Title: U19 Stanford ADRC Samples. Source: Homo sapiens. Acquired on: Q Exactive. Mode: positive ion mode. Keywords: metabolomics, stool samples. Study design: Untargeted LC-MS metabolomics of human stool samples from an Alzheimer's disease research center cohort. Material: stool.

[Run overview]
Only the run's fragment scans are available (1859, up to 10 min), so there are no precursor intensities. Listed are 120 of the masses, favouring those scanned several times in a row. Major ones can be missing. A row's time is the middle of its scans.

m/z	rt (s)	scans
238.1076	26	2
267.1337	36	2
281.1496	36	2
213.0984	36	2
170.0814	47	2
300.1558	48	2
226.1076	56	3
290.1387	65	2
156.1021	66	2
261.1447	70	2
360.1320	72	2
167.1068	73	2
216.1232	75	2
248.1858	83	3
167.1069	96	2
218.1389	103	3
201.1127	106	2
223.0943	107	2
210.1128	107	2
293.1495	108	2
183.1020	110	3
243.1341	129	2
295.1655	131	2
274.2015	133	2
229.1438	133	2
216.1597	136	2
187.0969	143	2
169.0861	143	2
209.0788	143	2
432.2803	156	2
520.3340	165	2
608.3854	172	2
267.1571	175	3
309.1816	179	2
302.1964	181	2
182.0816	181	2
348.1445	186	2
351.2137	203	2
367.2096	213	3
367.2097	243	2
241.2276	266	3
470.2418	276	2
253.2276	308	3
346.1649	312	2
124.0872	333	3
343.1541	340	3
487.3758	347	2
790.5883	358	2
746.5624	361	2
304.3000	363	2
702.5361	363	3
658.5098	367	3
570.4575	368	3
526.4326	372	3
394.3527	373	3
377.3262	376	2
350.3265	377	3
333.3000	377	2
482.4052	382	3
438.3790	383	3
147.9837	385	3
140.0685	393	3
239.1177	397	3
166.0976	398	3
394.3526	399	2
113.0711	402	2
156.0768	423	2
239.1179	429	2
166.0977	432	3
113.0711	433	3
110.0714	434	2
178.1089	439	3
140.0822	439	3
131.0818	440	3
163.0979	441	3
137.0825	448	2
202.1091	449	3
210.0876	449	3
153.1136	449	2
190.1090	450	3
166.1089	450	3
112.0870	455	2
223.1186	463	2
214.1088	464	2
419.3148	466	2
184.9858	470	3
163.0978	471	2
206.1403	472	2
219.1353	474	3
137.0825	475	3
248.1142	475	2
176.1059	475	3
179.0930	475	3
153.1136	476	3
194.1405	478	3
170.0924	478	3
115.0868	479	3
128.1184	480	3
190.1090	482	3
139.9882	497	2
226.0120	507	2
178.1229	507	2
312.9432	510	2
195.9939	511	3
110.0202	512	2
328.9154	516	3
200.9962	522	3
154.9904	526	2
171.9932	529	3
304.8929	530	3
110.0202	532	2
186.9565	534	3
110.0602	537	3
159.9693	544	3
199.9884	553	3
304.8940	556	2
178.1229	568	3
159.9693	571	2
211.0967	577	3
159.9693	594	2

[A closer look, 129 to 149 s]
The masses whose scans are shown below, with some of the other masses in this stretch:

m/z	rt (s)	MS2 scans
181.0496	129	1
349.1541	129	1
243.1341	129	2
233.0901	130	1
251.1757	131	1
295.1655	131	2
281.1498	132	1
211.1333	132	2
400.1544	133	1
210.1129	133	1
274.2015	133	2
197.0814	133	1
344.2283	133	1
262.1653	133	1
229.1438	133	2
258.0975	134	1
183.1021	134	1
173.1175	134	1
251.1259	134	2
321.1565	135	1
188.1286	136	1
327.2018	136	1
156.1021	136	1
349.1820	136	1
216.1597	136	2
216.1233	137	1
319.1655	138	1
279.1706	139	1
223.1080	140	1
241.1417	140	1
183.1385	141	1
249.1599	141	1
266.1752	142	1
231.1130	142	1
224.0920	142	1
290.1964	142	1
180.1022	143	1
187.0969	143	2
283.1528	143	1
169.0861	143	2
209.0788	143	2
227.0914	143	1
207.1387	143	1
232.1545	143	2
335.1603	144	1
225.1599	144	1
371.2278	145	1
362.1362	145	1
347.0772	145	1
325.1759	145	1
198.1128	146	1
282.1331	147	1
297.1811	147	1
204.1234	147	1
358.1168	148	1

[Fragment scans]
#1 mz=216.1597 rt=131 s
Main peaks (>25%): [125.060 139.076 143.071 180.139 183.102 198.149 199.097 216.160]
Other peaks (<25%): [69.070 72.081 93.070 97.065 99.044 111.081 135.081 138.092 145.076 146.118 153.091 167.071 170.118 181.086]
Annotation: Ion C11H22NO3+, likely [M+H]+ of C11H21NO3; structure open.
Fragment ions: 69.070 = C5H9+ loss of C6H13NO3; 72.081 = C4H10N+ loss of C7H12O3; 93.070 = C7H9+; 97.065 = C6H9O+ loss of C5H13NO2; 99.044 = C5H7O2+ loss of C6H15NO; 111.081 = C7H11O+ loss of C4H11NO2; 135.081 = C9H11O+; 138.092 = C8H12NO+; 139.076 = C8H11O2+; 143.071 = C7H11O3+ loss of C4H11N; 146.118 = C7H16NO2+ loss of C4H6O; 153.091 = C9H13O2+; 170.118 = C9H16NO2+ loss of C2H6O; 180.139 = C11H18NO+ loss of 2 H2O; 198.149 = C11H20NO2+ loss of H2O; 216.160 = C11H22NO3+ precursor

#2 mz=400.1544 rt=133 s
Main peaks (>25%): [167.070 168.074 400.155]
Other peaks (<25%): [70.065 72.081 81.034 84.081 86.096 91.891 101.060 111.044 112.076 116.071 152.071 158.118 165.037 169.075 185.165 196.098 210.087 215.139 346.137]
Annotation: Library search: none. Formula: undetermined. Small ions: 167.070 C9H11O3+, 116.071 C5H10NO2+, 112.076 C6H10NO+, 111.044 C6H7O2+, 101.060 C5H9O2+, 86.096 C5H12N+, 84.081 C5H10N+, 72.081 C4H10N+, 70.065 C4H8N+. Commonly read as 86.096 (leucine or isoleucine immonium), 84.081 (lysine or pipecolate immonium), 70.065 (proline immonium), though other structures fit.

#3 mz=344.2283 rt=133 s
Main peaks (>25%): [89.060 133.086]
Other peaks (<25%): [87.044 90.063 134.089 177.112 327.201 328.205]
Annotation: Best structure, with high confidence: heptaethylene glycol, OCCOCCOCCOCCOCCOCCOCCO (C14H30O8, [M+NH4]+). Likely class: Organooxygen compounds.
Fragment ions: 89.060 = C4H9O2+; 133.086 = C6H13O3+; 177.112 = C8H17O4+; 327.201 = C14H31O8+ loss of NH3
Ranked candidates for C14H30O8 [M+NH4]+: heptaethylene glycol, OCCOCCOCCOCCOCCOCCOCCO: 0.96; not listed: 0.04

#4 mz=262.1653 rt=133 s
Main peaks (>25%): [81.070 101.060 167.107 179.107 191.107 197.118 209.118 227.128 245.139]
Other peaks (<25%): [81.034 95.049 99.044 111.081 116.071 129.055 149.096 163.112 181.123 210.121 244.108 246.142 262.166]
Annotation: The ion is C12H24NO5+.
Fragment ions: 81.034 = C5H5O+; 81.070 = C6H9+ loss of C6H15NO5; 95.049 = C6H7O+; 99.044 = C5H7O2+ loss of C7H17NO3; 101.060 = C5H9O2+ loss of C7H15NO3; 111.081 = C7H11O+ loss of C5H13NO4; 129.055 = C6H9O3+ loss of C6H15NO2; 149.096 = C10H13O+; 163.112 = C11H15O+; 167.107 = C10H15O2+; 179.107 = C11H15O2+; 181.123 = C11H17O2+; 191.107 = C12H15O2+; 197.118 = C11H17O3+; 209.118 = C12H17O3+ loss of 2 H2O + NH3; 227.128 = C12H19O4+ loss of H2O + NH3; 245.139 = C12H21O5+ loss of NH3; 262.166 = C12H24NO5+ precursor

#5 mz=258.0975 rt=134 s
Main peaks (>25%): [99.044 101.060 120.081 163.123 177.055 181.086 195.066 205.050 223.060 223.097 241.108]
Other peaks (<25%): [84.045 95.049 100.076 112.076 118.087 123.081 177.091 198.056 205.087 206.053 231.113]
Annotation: Ion formula probably C11H16NO6+.
Fragment ions: 84.045 = C4H6NO+ loss of C7H10O5; 95.049 = C6H7O+ loss of C5H9NO5; 99.044 = C5H7O2+ loss of C6H9NO4; 100.076 = C5H10NO+ loss of C6H6O5; 101.060 = C5H9O2+ loss of C6H7NO4; 112.076 = C6H10NO+ loss of C5H6O5; 118.087 = C5H12NO2+ loss of C6H4O4; 120.081 = C8H10N+ loss of C3H6O6; 123.081 = C8H11O+ loss of C3H5NO5; 177.055 = C10H9O3+; 181.086 = C10H13O3+ loss of CH3NO3; 195.066 = C10H11O4+ loss of CH5NO2; 205.050 = C11H9O4+ loss of 2 H2O + NH3; 223.060 = C11H11O5+ loss of H2O + NH3

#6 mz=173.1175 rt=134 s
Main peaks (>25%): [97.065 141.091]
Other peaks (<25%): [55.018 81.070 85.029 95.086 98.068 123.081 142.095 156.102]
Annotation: Ion C9H17O3+, likely [M+H]+ of C9H16O3; structure open.
Fragment ions: 81.070 = C6H9+ loss of C3H8O3; 95.086 = C7H11+ loss of C2H6O3; 97.065 = C6H9O+ loss of C3H8O2; 123.081 = C8H11O+; 141.091 = C8H13O2+ loss of CH4O
Ranked candidates for C9H16O3 [M+H]+: methyl 3-(oxan-3-yl)propanoate, COC(=O)CCC1CCCOC1: 0.11; not listed: 0.89

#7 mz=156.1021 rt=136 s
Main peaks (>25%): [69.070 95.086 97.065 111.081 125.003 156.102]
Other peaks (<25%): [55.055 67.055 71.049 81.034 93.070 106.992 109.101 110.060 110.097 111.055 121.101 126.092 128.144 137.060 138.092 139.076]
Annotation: The ion is C8H14NO2+.
Fragment ions: 55.055 = C4H7+ loss of C4H7NO2; 67.055 = C5H7+ loss of C3H7NO2; 69.070 = C5H9+ loss of C3H5NO2; 71.049 = C4H7O+ loss of C4H7NO; 81.034 = C5H5O+ loss of C3H9NO; 93.070 = C7H9+ loss of CH5NO2; 95.086 = C7H11+ loss of CH3NO2; 97.065 = C6H9O+ loss of C2H5NO; 110.060 = C6H8NO+ loss of C2H6O; 110.097 = C7H12N+ loss of CH2O2; 111.081 = C7H11O+ loss of CH3NO; 126.092 = C7H12NO+ loss of CH2O; 138.092 = C8H12NO+ loss of H2O; 139.076 = C8H11O2+ loss of NH3; 156.102 = C8H14NO2+ precursor

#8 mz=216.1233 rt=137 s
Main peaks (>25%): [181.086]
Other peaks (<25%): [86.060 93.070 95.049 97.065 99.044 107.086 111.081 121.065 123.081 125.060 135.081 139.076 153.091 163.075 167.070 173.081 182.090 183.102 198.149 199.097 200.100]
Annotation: Ion C10H18NO4+, likely [M+NH4]+ of C10H14O4; structure open.
Fragment ions: 93.070 = C7H9+ loss of C3H9NO4; 95.049 = C6H7O+ loss of C4H11NO3; 97.065 = C6H9O+ loss of C4H9NO3; 99.044 = C5H7O2+ loss of C5H11NO2; 111.081 = C7H11O+ loss of C3H7NO3; 125.060 = C7H9O2+ loss of C3H9NO2; 135.081 = C9H11O+; 139.076 = C8H11O2+ loss of C2H7NO2; 153.091 = C9H13O2+ loss of CH5NO2; 163.075 = C10H11O2+ loss of 2 H2O + NH3; 181.086 = C10H13O3+ loss of H2O + NH3; 199.097 = C10H15O4+ loss of NH3
Ranked candidates for C10H14O4 [M+NH4]+: 1-(2-methyl-5-oxooxolan-2-yl)pentane-1,4-dione, CC(=O)CCC(=O)C1(C)CCC(=O)O1: 0.15; 5-methyl-5-[(5-oxooxolan-2-yl)methyl]oxolan-2-one, CC1(CC2CCC(=O)O2)CCC(=O)O1: 0.03; not listed: 0.82

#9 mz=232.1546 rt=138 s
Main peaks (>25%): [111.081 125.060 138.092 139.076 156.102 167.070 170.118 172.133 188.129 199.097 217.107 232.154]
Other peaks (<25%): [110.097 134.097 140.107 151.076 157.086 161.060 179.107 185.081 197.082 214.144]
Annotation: The ion is C11H22NO4+.
Fragment ions: 111.081 = C7H11O+ loss of C4H11NO3; 125.060 = C7H9O2+; 139.076 = C8H11O2+; 151.076 = C9H11O2+; 156.102 = C8H14NO2+ loss of C3H8O2; 157.086 = C8H13O3+ loss of C3H9NO; 170.118 = C9H16NO2+ loss of C2H6O2; 172.133 = C9H18NO2+ loss of C2H4O2; 179.107 = C11H15O2+ loss of 2 H2O + NH3; 188.129 = C9H18NO3+ loss of C2H4O; 214.144 = C11H20NO3+ loss of H2O; 232.154 = C11H22NO4+ precursor

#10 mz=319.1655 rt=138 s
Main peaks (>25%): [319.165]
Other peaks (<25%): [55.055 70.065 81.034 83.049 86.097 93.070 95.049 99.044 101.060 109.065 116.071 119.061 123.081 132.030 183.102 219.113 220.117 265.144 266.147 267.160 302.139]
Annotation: Ion formula probably C17H23N2O4+. This ion alone may not settle the call.
Fragment ions: 55.055 = C4H7+; 70.065 = C4H8N+; 81.034 = C5H5O+; 83.049 = C5H7O+; 86.097 = C5H12N+; 93.070 = C7H9+; 95.049 = C6H7O+; 99.044 = C5H7O2+; 101.060 = C5H9O2+; 109.065 = C7H9O+; 116.071 = C5H10NO2+; 119.061 = C7H7N2+; 123.081 = C8H11O+ loss of C9H12N2O3; 132.030 = C4H6NO4+ loss of C13H17N; 183.102 = C10H15O3+ loss of C7H8N2O; 219.113 = C12H15N2O2+ loss of C5H8O2; 265.144 = C15H21O4+ loss of C2H2N2; 302.139 = C17H20NO4+ loss of NH3; 319.165 = C17H23N2O4+ precursor

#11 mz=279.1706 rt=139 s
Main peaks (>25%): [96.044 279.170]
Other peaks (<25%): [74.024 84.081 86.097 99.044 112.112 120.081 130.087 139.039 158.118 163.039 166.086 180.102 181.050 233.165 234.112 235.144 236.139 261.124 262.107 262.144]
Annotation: The ion is C15H23N2O3+.
Fragment ions: 74.024 = C2H4NO2+; 84.081 = C5H10N+ loss of C10H13NO3; 86.097 = C5H12N+ loss of C10H11NO3; 96.044 = C5H6NO+ loss of C10H17NO2; 99.044 = C5H7O2+ loss of C10H16N2O; 112.112 = C7H14N+ loss of C8H9NO3; 120.081 = C8H10N+ loss of C7H13NO3; 130.087 = C6H12NO2+ loss of C9H11NO; 139.039 = C7H7O3+ loss of C8H16N2; 158.118 = C8H16NO2+ loss of C7H7NO; 163.039 = C9H7O3+ loss of C6H16N2; 166.086 = C9H12NO2+ loss of C6H11NO; 180.102 = C10H14NO2+ loss of C5H9NO; 233.165 = C14H21N2O+ loss of CH2O2; 234.112 = C13H16NO3+ loss of C2H7N; 235.144 = C13H19N2O2+ loss of C2H4O; 262.144 = C15H20NO3+ loss of NH3; 279.170 = C15H23N2O3+ precursor

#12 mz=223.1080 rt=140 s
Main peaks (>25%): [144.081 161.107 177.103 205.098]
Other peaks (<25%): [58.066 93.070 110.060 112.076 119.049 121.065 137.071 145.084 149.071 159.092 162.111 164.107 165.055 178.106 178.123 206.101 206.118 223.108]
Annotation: Ion C11H15N2O3+, likely [M+H]+ of C11H14N2O3; structure open.
Fragment ions: 58.066 = C3H8N+ loss of C8H7NO3; 93.070 = C7H9+ loss of C4H6N2O3; 110.060 = C6H8NO+ loss of C5H7NO2; 121.065 = C8H9O+ loss of C3H6N2O2; 137.071 = C7H9N2O+ loss of C4H6O2; 144.081 = C10H10N+ loss of CH5NO3; 149.071 = C8H9N2O+ loss of C3H6O2; 159.092 = C10H11N2+ loss of CH2O2 + H2O; 161.107 = C10H13N2+ loss of CH2O3; 164.107 = C10H14NO+ loss of CHNO2; 165.055 = C9H9O3+ loss of C2H6N2; 177.103 = C10H13N2O+ loss of CH2O2; 205.098 = C11H13N2O2+ loss of H2O; 223.108 = C11H15N2O3+ precursor

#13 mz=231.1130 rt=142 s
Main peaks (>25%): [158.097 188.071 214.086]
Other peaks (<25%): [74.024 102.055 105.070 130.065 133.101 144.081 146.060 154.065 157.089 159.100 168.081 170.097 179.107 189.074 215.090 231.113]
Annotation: [M+H]+ of Tetrahydroharman-3-carboxylic acid (C13H14N2O2); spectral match. CC1NC(C(=O)O)Cc2c1[nH]c1ccccc21. Class: Alkaloids and derivatives / Harmala alkaloids.
Fragment ions: 74.024 = C2H4NO2+ loss of C11H11N; 102.055 = C4H8NO2+ loss of C9H7N; 130.065 = C9H8N+ indolylmethyl (quinolinium); 144.081 = C10H10N+ loss of C3H5NO2; 146.060 = C9H8NO+ loss of C4H7NO; 154.065 = C11H8N+ loss of C2H7NO2; 158.097 = C11H12N+ loss of C2H3NO2; 168.081 = C12H10N+ loss of CH5NO2; 170.097 = C12H12N+ loss of CH3NO2; 188.071 = C11H10NO2+ loss of C2H5N; 214.086 = C13H12NO2+ loss of NH3; 231.113 = C13H15N2O2+ precursor

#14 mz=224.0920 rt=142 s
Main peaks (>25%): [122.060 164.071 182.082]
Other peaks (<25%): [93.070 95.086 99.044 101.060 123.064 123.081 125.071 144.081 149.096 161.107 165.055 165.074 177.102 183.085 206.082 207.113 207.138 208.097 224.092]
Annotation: The ion is C11H14NO4+.
Fragment ions: 93.070 = C7H9+ loss of C4H5NO4; 95.086 = C7H11+ loss of C4H3NO4; 99.044 = C5H7O2+ loss of C6H7NO2; 101.060 = C5H9O2+ loss of C6H5NO2; 122.060 = C7H8NO+ loss of C4H6O3; 123.081 = C8H11O+ loss of C3H3NO3; 144.081 = C10H10N+ loss of CH4O4; 149.096 = C10H13O+ loss of CHNO3; 164.071 = C9H10NO2+ loss of C2H4O2; 165.055 = C9H9O3+ loss of C2H5NO; 182.082 = C9H12NO3+ loss of C2H2O; 206.082 = C11H12NO3+ loss of H2O; 224.092 = C11H14NO4+ precursor

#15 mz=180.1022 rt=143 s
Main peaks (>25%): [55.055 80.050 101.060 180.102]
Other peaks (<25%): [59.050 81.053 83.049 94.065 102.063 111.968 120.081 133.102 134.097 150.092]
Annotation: The ion is C10H14NO2+.
Fragment ions: 55.055 = C4H7+ loss of C6H7NO2; 59.050 = C3H7O+ loss of C7H7NO; 80.050 = C5H6N+ loss of C5H8O2; 83.049 = C5H7O+ loss of C5H7NO; 94.065 = C6H8N+ loss of C4H6O2; 101.060 = C5H9O2+ loss of C5H5N; 120.081 = C8H10N+ loss of C2H4O2; 150.092 = C9H12NO+ loss of CH2O; 180.102 = C10H14NO2+ precursor

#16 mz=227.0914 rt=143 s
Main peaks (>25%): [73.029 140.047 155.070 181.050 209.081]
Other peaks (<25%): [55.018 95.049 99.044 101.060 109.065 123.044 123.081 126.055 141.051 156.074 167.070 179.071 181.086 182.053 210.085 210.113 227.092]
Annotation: Ion C11H15O5+, likely [M+H]+ of C11H14O5; structure open.
Fragment ions: 55.018 = C3H3O+ loss of C8H12O4; 73.029 = C3H5O2+ loss of C8H10O3; 95.049 = C6H7O+ loss of C5H8O4; 123.044 = C7H7O2+ loss of C4H8O3; 140.047 = C7H8O3+•; 155.070 = C8H11O3+ loss of C3H4O2; 167.070 = C9H11O3+ loss of C2H4O2; 181.050 = C9H9O4+ loss of C2H6O; 181.086 = C10H13O3+ loss of CH2O2; 209.081 = C11H13O4+ loss of H2O; 227.092 = C11H15O5+ precursor
Ranked candidates for C11H14O5 [M+H]+: COc1cc(C(=O)CCO)cc(OC)c1O: 0.44; COc1cc(C(=O)CCO)cc(CO)c1O: 0.03; not listed: 0.53

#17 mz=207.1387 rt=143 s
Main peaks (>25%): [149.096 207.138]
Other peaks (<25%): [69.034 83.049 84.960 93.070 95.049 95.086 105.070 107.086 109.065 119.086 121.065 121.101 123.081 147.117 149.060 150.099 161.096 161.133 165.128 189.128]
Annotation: The ion is C13H19O2+.
Fragment ions: 69.034 = C4H5O+ loss of C9H14O; 83.049 = C5H7O+ loss of C8H12O; 93.070 = C7H9+ loss of C6H10O2; 95.049 = C6H7O+ loss of C7H12O; 95.086 = C7H11+ loss of C6H8O2; 105.070 = C8H9+ loss of C5H10O2; 107.086 = C8H11+ loss of C5H8O2; 109.065 = C7H9O+ loss of C6H10O; 119.086 = C9H11+ loss of C4H8O2; 121.065 = C8H9O+ loss of C5H10O; 121.101 = C9H13+ loss of C4H6O2; 123.081 = C8H11O+ loss of C5H8O; 147.117 = C11H15+ loss of C2H4O2; 149.060 = C9H9O2+ loss of C4H10; 149.096 = C10H13O+ loss of C3H6O; 161.096 = C11H13O+ loss of C2H6O; 161.133 = C12H17+ loss of CH2O2; 165.128 = C11H17O+ loss of C2H2O; 189.128 = C13H17O+ loss of H2O; 207.138 = C13H19O2+ precursor

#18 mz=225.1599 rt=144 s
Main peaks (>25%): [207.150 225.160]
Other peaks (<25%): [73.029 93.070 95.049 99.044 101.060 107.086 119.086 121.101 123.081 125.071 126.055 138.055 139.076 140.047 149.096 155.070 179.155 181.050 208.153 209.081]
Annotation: Ion C12H21N2O2+, likely [M+H]+ of C12H20N2O2; structure open.
Fragment ions: 73.029 = C3H5O2+ loss of C9H16N2; 99.044 = C5H7O2+ loss of C7H14N2; 101.060 = C5H9O2+ loss of C7H12N2; 119.086 = C9H11+ loss of C3H10N2O2; 121.101 = C9H13+ loss of C3H8N2O2; 123.081 = C8H11O+ loss of C4H10N2O; 126.055 = C6H8NO2+ loss of C6H13N; 179.155 = C11H19N2+ loss of CH2O2; 207.150 = C12H19N2O+ loss of H2O; 225.160 = C12H21N2O2+ precursor

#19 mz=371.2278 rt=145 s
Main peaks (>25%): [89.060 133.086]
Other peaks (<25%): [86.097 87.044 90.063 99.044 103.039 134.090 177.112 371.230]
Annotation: Best structure, with high confidence: Octaethylene glycol, OCCOCCOCCOCCOCCOCCOCCOCCO (C16H34O9, [M+H]+).
Fragment ions: 87.044 = C4H7O2+; 89.060 = C4H9O2+; 99.044 = C5H7O2+; 103.039 = C4H7O3+; 133.086 = C6H13O3+; 177.112 = C8H17O4+ loss of C8H18O5; 371.230 = C16H35O9+ precursor
Ranked candidates for C16H34O9 [M+H]+: Octaethylene glycol, OCCOCCOCCOCCOCCOCCOCCOCCO: 0.90; not listed: 0.10

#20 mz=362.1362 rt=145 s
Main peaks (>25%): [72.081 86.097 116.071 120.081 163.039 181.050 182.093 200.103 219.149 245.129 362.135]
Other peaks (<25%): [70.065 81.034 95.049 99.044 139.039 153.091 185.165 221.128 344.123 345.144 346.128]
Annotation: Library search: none. Formula: undetermined. Small ions: 139.039 C7H7O3+, 120.081 C8H10N+, 116.071 C5H10NO2+, 99.044 C5H7O2+, 95.049 C6H7O+, 86.097 C5H12N+, 81.034 C5H5O+, 72.081 C4H10N+, 70.065 C4H8N+. Commonly read as 120.081 (phenylalanine immonium), 86.097 (leucine or isoleucine immonium), 70.065 (proline immonium), though other structures fit.

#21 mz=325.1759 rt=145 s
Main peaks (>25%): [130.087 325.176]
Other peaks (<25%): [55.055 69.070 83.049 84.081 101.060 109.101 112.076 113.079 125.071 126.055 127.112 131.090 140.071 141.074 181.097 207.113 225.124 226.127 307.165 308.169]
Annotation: The ion is C16H25N2O5+.
Fragment ions: 55.055 = C4H7+; 69.070 = C5H9+; 84.081 = C5H10N+; 101.060 = C5H9O2+; 109.101 = C8H13+; 112.076 = C6H10NO+; 126.055 = C6H8NO2+ loss of C10H17NO3; 127.112 = C8H15O+ loss of C8H10N2O4; 130.087 = C6H12NO2+ loss of C10H13NO3; 140.071 = C7H10NO2+ loss of C9H15NO3; 181.097 = C9H13N2O2+ loss of C7H12O3; 207.113 = C11H15N2O2+ loss of C5H10O3; 225.124 = C11H17N2O3+ loss of C5H8O2; 307.165 = C16H23N2O4+ loss of H2O; 325.176 = C16H25N2O5+ precursor

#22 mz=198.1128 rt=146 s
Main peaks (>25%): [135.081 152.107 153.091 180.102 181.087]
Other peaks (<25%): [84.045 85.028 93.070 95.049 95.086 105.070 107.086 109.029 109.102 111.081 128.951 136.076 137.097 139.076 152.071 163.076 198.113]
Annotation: The ion is C10H16NO3+.
Fragment ions: 84.045 = C4H6NO+ loss of C6H10O2; 85.028 = C4H5O2+ loss of C6H11NO; 93.070 = C7H9+ loss of C3H7NO3; 95.049 = C6H7O+ loss of C4H9NO2; 95.086 = C7H11+ loss of C3H5NO3; 105.070 = C8H9+ loss of C2H7NO3; 107.086 = C8H11+ loss of C2H5NO3; 109.029 = C6H5O2+ loss of C4H11NO; 109.102 = C8H13+ loss of C2H3NO3; 111.081 = C7H11O+ loss of C3H5NO2; 135.081 = C9H11O+ loss of CH5NO2; 136.076 = C8H10NO+ loss of C2H6O2; 137.097 = C9H13O+ loss of CH3NO2; 139.076 = C8H11O2+ loss of C2H5NO; 152.071 = C8H10NO2+ loss of C2H6O; 152.107 = C9H14NO+ loss of CH2O2; 153.091 = C9H13O2+ loss of CH3NO; 163.076 = C10H11O2+ loss of H2O + NH3; 180.102 = C10H14NO2+ loss of H2O; 181.087 = C10H13O3+ loss of NH3; 198.113 = C10H16NO3+ precursor

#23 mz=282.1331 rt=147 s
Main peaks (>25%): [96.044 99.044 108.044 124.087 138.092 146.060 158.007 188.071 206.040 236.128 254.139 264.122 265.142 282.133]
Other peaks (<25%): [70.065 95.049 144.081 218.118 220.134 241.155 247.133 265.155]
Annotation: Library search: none. Formula: undetermined. Losses from the precursor: H2O to 264.122, CO to 254.139, CH2O2 to 236.128, CH2O2 + H2O to 218.118. Small ions: 144.081 C10H10N+, 138.092 C8H12NO+, 124.087 C6H10N3+, 108.044 C6H6NO+, 99.044 C5H7O2+, 96.044 C5H6NO+, 95.049 C6H7O+, 70.065 C4H8N+. Commonly read as 70.065 (proline immonium), though other structures fit.

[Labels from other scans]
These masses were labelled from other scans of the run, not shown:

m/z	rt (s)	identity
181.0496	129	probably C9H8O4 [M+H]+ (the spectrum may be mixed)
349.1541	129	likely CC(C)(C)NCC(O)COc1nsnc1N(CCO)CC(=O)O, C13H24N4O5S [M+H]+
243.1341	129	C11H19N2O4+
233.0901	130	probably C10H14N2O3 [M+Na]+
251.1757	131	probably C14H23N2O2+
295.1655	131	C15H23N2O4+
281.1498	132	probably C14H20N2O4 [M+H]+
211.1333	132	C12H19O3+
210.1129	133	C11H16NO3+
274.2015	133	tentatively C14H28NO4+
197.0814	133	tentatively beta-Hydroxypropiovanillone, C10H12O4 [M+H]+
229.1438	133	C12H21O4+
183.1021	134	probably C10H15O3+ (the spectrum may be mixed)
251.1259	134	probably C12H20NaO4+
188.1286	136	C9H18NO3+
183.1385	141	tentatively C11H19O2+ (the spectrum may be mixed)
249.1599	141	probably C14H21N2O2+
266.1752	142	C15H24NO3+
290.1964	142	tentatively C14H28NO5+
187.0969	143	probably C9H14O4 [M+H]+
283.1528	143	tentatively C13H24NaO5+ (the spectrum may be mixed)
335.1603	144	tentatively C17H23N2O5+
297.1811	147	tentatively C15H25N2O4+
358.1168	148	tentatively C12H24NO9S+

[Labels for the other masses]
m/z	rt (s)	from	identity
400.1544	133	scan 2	unknown
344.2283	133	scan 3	heptaethylene glycol, C14H30O8 [M+NH4]+, usually a lab contaminant
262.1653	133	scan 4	C12H24NO5+
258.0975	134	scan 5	tentatively C11H16NO6+
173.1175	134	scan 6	probably C9H16O3 [M+H]+
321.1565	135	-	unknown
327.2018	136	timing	probably [M+H]+ of the molecule that gives 344.2283 (heptaethylene glycol), usually a lab contaminant
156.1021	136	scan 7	C8H14NO2+
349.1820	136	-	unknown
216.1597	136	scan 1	probably C11H21NO3 [M+H]+
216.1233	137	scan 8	probably C10H14O4 [M+NH4]+
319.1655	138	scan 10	tentatively C17H23N2O4+
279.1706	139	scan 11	C15H23N2O3+
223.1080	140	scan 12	probably C11H14N2O3 [M+H]+
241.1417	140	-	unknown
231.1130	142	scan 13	putatively Tetrahydroharman-3-carboxylic acid, C13H14N2O2 [M+H]+
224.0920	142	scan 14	C11H14NO4+
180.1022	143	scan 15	C10H14NO2+
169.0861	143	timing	probably [M+H-H2O]+ of the molecule that gives 187.0969 (C9H14O4)
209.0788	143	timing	probably [M+Na]+ of the molecule that gives 187.0969 (C9H14O4)
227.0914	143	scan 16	probably C11H14O5 [M+H]+
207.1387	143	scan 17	C13H19O2+
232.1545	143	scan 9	C11H22NO4+
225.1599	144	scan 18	probably C12H20N2O2 [M+H]+
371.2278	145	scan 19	Octaethylene glycol, C16H34O9 [M+H]+, usually a lab contaminant
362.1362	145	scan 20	unknown
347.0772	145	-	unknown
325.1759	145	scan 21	C16H25N2O5+
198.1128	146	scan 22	C10H16NO3+
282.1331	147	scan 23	unknown
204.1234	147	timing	probably [M+NH4]+ of the molecule that gives 187.0969 (C9H14O4)

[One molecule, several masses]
- At 133 s, 2 masses probably come from one molecule, heptaethylene glycol (C14H30O8), usually a lab contaminant: 344.2283 [M+NH4]+ and 327.2018 [M+H]+.
- At 143 s, 4 masses probably come from one molecule, C9H14O4: 187.0969 [M+H]+, 209.0788 [M+Na]+, 204.1234 [M+NH4]+ and 169.0861 [M+H-H2O]+.